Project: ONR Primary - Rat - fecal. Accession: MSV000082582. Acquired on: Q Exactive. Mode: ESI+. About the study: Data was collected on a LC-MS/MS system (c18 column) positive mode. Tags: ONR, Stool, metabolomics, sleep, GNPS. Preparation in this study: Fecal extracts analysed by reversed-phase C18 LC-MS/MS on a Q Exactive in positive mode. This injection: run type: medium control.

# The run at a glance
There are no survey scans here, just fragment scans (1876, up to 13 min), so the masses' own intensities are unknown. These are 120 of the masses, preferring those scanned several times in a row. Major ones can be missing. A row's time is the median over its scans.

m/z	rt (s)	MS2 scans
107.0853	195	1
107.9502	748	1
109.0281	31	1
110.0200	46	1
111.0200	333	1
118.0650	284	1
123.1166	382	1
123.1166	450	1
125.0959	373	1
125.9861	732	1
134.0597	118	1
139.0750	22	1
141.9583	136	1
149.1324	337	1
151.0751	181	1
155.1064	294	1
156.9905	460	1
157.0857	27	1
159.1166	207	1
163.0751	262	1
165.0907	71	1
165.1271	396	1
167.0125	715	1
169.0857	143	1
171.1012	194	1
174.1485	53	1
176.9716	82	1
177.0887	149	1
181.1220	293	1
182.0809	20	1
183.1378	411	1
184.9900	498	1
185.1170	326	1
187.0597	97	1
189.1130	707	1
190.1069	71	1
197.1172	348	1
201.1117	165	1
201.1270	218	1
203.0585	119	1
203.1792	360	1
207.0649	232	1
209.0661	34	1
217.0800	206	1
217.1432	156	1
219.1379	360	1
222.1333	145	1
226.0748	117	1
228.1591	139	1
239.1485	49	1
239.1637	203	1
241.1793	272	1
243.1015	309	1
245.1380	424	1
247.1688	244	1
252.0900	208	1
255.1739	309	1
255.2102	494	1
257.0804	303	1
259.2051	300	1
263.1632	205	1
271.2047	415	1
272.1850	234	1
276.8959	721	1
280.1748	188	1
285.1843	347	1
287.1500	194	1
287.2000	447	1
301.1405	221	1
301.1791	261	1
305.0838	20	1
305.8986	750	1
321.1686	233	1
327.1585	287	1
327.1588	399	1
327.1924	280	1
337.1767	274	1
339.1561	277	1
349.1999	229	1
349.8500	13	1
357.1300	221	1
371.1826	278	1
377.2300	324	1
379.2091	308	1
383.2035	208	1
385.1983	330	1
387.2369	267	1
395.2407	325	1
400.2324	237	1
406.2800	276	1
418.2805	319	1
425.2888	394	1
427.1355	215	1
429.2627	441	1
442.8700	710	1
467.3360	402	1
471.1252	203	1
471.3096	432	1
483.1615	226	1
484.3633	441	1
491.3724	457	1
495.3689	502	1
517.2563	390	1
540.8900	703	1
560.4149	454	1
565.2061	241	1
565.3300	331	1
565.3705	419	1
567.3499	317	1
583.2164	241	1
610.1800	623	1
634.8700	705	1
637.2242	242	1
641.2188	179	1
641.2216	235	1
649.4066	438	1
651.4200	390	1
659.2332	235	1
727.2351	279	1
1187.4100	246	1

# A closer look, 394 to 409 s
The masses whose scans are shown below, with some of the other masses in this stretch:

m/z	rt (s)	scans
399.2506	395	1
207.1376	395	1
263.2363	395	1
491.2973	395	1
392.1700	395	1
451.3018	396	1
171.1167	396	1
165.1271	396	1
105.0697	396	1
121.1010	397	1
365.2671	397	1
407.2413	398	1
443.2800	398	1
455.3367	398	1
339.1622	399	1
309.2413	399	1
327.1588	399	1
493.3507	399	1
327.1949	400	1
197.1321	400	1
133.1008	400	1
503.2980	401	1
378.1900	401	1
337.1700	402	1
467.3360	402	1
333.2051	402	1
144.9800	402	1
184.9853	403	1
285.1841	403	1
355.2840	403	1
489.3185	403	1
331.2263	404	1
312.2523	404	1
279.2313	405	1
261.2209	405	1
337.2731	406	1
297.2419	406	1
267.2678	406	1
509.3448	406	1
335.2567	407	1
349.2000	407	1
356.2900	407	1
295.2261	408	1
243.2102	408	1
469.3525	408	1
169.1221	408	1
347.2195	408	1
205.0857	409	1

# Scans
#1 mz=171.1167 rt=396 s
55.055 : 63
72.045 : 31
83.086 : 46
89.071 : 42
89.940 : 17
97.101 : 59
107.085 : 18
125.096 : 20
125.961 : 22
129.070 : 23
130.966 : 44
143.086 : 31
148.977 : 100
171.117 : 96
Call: Best ion formula, uncertain: C13H15+.

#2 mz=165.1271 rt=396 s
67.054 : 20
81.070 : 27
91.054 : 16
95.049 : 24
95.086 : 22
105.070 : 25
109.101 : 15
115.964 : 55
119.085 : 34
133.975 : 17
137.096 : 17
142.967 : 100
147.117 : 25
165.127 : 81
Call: The ion is C11H17O+. Confidence 1.00.

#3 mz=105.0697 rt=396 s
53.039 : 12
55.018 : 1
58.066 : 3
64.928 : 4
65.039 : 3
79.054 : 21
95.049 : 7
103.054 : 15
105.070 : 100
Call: Assigned product ions: 79.054 C6H7+, 65.039 C5H5+, 53.039 C4H5+. The ion is C8H9+. Confidence 1.00.

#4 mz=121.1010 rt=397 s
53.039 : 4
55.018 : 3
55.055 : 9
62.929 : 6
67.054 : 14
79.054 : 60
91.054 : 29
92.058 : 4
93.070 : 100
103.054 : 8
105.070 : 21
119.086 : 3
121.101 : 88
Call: Assigned ions: 105.070 C8H9+, 93.070 C7H9+, 91.054 C7H7+, 79.054 C6H7+, 67.054 C5H7+, 55.055 C4H7+. The ion is C9H13+. Confidence 1.00.

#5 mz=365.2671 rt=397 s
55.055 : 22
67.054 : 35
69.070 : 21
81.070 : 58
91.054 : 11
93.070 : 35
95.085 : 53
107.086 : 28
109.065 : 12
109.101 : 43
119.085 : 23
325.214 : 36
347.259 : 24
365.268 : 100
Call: The ion is C22H37O4+. Confidence 0.99.

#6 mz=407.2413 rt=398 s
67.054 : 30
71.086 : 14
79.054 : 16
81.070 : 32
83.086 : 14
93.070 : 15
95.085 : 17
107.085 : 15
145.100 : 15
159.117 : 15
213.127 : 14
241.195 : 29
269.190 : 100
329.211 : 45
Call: Ranked ion formulas (unconfirmed): C23H35O6+ 0.50. By mass alone: 159.117 C12H15+, 95.085 C7H11+, 81.070 C6H9+, 79.054 C6H7+, 67.054 C5H7+.

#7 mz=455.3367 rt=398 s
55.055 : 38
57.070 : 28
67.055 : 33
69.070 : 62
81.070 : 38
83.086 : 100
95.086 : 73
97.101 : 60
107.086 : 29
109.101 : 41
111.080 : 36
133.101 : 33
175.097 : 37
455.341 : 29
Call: Ranked ion formulas (unconfirmed): C26H47O6+ 0.64. The first would be C26H46O6 as [M+H]+. Under C26H47O6+: fragments: 95.086 C7H11+, 83.086 C6H11+.

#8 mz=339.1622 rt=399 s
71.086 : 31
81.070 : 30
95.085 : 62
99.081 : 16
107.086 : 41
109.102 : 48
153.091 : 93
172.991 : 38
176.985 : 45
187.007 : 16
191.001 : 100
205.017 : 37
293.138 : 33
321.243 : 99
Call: By mass alone: 153.091 C9H13O2+, 109.102 C8H13+, 107.086 C8H11+, 95.085 C7H11+, 71.086 C5H11+.

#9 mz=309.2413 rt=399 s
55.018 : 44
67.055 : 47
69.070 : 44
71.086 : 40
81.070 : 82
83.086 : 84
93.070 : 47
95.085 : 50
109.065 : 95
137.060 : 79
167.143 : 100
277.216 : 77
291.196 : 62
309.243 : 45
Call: Fragments: 277.216 C18H29O2+, 167.143 C11H19O+, 137.060 C8H9O2+, 109.065 C7H9O+, 83.086 C6H11+, 81.070 C6H9+. Ion C19H33O3+, likely [M+H]+ of C19H32O3; structure open. Confidence 0.79.

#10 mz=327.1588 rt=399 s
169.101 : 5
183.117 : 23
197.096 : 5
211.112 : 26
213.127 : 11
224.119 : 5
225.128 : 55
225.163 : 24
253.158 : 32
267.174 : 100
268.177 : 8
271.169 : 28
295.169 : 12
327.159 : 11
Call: Fragment formulas: 271.169 C18H23O2+, 253.158 C18H21O+, 225.128 C16H17O+. The ion is C20H23O4+. Confidence 0.99.

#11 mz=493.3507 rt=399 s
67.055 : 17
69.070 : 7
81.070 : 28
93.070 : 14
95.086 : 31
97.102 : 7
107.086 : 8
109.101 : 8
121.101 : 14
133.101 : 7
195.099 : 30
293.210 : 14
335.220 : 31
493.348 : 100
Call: By mass alone: 121.101 C9H13+, 95.086 C7H11+, 93.070 C7H9+, 81.070 C6H9+, 67.055 C5H7+.

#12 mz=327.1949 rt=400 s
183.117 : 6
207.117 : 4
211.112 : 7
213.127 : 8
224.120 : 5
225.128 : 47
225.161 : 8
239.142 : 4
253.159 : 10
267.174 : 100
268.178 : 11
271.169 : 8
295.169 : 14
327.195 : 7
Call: Fragment formulas: 295.169 C20H23O2+, 267.174 C19H23O+, 253.159 C18H21O+, 225.128 C16H17O+. Ion C21H27O3+, likely [M+H]+ of C21H26O3; structure open. Confidence 0.71. Likely class: Prenol lipids.
Possible structures (probability): COC(=O)C1(C)CCCC2(C)C1=CC(=O)c1cc(C(C)C)ccc12 as [M+H]+, p=44% | COC(=O)C1(C)CCCC2(C)c3ccc(C(C)C)cc3C(=O)C(O)C12 as [M+H-H2O]+, p=16% | not listed, p=40%

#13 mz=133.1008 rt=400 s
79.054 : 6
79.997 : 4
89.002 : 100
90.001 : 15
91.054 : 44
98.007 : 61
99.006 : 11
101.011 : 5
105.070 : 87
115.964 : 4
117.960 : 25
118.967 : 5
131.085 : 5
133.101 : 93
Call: The ion is C10H13+.

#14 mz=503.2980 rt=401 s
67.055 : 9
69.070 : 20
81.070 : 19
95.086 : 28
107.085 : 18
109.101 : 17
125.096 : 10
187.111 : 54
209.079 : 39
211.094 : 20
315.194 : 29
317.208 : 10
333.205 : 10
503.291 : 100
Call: Ranked ion formulas (unconfirmed): C27H44NaO7+ 0.09. By mass alone: 109.101 C8H13+, 107.085 C8H11+, 95.086 C7H11+, 81.070 C6H9+, 69.070 C5H9+.

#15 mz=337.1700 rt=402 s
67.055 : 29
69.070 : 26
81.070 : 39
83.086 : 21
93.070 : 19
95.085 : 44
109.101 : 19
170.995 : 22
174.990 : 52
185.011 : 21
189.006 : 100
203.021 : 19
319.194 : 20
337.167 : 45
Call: By mass alone: 95.085 C7H11+, 83.086 C6H11+, 81.070 C6H9+, 69.070 C5H9+, 67.055 C5H7+.

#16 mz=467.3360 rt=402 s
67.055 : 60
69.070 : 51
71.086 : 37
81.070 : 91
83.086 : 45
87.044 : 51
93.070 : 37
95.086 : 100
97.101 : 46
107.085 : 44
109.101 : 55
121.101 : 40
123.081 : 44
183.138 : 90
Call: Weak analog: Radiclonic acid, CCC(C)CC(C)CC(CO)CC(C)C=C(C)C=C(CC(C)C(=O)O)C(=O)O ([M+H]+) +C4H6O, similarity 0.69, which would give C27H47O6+. Ranked ion formulas (unconfirmed): C27H47O6+ 0.89. The first would be C27H46O6 as [M+H]+. By mass alone: 109.101 C8H13+, 95.086 C7H11+, 81.070 C6H9+, 69.070 C5H9+, 67.055 C5H7+.

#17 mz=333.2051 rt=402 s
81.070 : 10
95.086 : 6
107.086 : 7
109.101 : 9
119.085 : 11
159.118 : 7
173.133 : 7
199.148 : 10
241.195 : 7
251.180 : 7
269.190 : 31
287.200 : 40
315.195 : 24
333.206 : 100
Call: Fragments: 287.200 C19H27O2+, 269.190 C19H25O+. The ion is C20H29O4+. Confidence 1.00.

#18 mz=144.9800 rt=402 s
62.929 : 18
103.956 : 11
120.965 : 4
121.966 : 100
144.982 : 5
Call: Reads as inorganic or metal-containing ion. Confidence 0.80.

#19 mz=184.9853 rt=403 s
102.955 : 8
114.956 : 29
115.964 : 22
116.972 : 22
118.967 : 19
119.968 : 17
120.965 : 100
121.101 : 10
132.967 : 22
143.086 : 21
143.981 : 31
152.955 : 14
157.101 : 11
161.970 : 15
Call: Reads as inorganic or metal-containing ion. Confidence 0.80.

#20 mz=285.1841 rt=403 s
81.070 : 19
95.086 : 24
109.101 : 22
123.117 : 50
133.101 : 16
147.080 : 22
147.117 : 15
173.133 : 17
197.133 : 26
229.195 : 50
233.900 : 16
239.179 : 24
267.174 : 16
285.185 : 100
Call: The ion is C19H25O2+. Confidence 1.00.

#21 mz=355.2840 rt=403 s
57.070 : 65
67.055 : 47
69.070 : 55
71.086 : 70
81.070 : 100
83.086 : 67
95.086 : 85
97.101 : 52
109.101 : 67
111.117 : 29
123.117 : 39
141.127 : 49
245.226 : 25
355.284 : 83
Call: Assigned product ions: 95.086 C7H11+, 81.070 C6H9+, 71.086 C5H11+. The ion is C21H39O4+. Confidence 1.00.

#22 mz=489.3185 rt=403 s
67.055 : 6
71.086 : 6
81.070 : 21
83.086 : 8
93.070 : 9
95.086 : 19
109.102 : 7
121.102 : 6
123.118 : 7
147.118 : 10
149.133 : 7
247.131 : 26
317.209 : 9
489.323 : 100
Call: By mass alone: 149.133 C11H17+, 95.086 C7H11+, 93.070 C7H9+, 83.086 C6H11+, 81.070 C6H9+.

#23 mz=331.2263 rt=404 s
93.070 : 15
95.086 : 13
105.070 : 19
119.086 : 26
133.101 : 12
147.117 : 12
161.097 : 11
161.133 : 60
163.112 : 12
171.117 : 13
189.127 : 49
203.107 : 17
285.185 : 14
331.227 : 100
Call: The ion is C21H31O3+. Confidence 1.00. Likely class: Prenol lipids.

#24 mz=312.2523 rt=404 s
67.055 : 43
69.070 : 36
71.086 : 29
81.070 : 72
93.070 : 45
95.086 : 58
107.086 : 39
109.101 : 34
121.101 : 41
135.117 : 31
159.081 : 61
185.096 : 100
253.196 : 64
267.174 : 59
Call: Ion C18H34NO3+, likely [M+NH4]+ of C18H30O3; structure open. Confidence 0.91.

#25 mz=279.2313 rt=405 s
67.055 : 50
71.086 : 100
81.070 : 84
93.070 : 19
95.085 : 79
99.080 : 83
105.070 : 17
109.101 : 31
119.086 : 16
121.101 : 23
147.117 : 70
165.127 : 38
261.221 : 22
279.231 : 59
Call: The ion is C18H31O2+. Confidence 1.00. Likely class: Fatty Acyls.

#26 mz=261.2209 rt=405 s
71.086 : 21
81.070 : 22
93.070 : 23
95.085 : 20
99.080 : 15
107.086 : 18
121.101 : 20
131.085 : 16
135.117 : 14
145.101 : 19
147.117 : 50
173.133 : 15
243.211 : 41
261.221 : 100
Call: The ion is C18H29O+. Confidence 1.00. Likely class: Fatty Acyls.

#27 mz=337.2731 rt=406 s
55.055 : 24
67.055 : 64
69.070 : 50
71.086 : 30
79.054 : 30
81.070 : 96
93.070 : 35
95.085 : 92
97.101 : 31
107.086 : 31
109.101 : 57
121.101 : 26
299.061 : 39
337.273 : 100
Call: Tentatively the lipid MG 18:2 (C21H38O4, [M+H-H2O]+). Confidence 0.60.

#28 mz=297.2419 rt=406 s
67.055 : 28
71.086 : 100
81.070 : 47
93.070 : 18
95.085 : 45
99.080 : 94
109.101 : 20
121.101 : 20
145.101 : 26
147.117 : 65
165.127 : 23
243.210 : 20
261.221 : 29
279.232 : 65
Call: The ion is C18H33O3+. Confidence 1.00.

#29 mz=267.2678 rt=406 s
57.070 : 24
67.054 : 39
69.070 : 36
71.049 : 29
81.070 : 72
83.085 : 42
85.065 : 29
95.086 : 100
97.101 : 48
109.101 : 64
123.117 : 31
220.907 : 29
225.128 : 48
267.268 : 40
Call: The ion is C18H35O+. Confidence 0.98. Likely class: Fatty Acyls. A better scan would help confirm this.

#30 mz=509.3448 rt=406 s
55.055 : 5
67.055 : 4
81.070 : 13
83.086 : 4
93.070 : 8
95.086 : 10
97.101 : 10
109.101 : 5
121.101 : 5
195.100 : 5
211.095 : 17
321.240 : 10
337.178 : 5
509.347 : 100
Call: Ion C27H50NaO7+, likely [M+Na]+ of C27H50O7; structure open. Confidence 0.96.

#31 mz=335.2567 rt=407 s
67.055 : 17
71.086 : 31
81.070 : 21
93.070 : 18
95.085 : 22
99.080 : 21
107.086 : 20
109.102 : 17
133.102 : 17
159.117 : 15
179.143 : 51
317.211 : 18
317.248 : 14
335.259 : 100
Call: Peaks explained: 179.143 C12H19O+, 71.086 C5H11+. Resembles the [M+H-H2O]+ spectrum of FA 18:3;O (m/z 277.2162); the precursor differs by +C3H6O. Ion formula C21H35O3+. The scaffold is a hypothesis.

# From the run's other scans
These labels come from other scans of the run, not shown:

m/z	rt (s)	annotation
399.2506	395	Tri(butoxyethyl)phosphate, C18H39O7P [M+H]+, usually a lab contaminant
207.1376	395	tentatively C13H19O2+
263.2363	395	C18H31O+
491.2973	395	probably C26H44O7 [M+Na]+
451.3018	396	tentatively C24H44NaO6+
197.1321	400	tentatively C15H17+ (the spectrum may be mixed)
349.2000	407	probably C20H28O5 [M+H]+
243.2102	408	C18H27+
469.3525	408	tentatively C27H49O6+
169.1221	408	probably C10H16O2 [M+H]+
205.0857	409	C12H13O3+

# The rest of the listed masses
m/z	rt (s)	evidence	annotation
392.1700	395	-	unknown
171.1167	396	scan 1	tentatively C13H15+
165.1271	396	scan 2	C11H17O+
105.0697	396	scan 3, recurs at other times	C8H9+ (perhaps background, or a peak's tail)
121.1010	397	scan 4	C9H13+
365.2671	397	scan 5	C22H37O4+
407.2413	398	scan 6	unknown
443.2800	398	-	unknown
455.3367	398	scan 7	unknown
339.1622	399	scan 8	unknown
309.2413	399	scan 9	probably C19H32O3 [M+H]+
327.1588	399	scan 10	C20H23O4+
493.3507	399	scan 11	unknown
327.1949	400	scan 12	probably C21H26O3 [M+H]+
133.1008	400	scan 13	probably C10H13+
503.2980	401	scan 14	unknown
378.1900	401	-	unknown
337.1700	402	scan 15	unknown
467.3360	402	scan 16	unknown
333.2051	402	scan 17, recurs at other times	C20H29O4+ (perhaps background, or a peak's tail)
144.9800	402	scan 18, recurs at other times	probably an inorganic or metal-containing ion (perhaps background, or a peak's tail)
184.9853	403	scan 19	probably an inorganic or metal-containing ion
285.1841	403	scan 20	C19H25O2+
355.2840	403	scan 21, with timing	probably [M+H]+ of the molecule that gives 337.2731 (tentatively MG 18:2)
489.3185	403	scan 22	unknown
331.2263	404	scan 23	C21H31O3+
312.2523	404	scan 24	probably C18H30O3 [M+NH4]+
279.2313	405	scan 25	C18H31O2+
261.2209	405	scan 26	C18H29O+
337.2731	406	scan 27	tentatively MG 18:2, C21H38O4 [M+H-H2O]+
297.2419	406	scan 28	C18H33O3+
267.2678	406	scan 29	probably C18H35O+
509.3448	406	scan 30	probably C27H50O7 [M+Na]+
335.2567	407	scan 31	C21H35O3+
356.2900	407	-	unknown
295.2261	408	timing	probably [M+H]+ of the molecule that gives 312.2523 (C18H30O3)
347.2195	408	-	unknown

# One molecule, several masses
- At 404 s, 2 masses probably come from one molecule, C18H30O3: 312.2523 [M+NH4]+ and 295.2261 [M+H]+.
- At 406 s, 2 masses probably come from one molecule, tentatively MG 18:2 (C21H38O4): 337.2731 [M+H-H2O]+ and 355.2840 [M+H]+.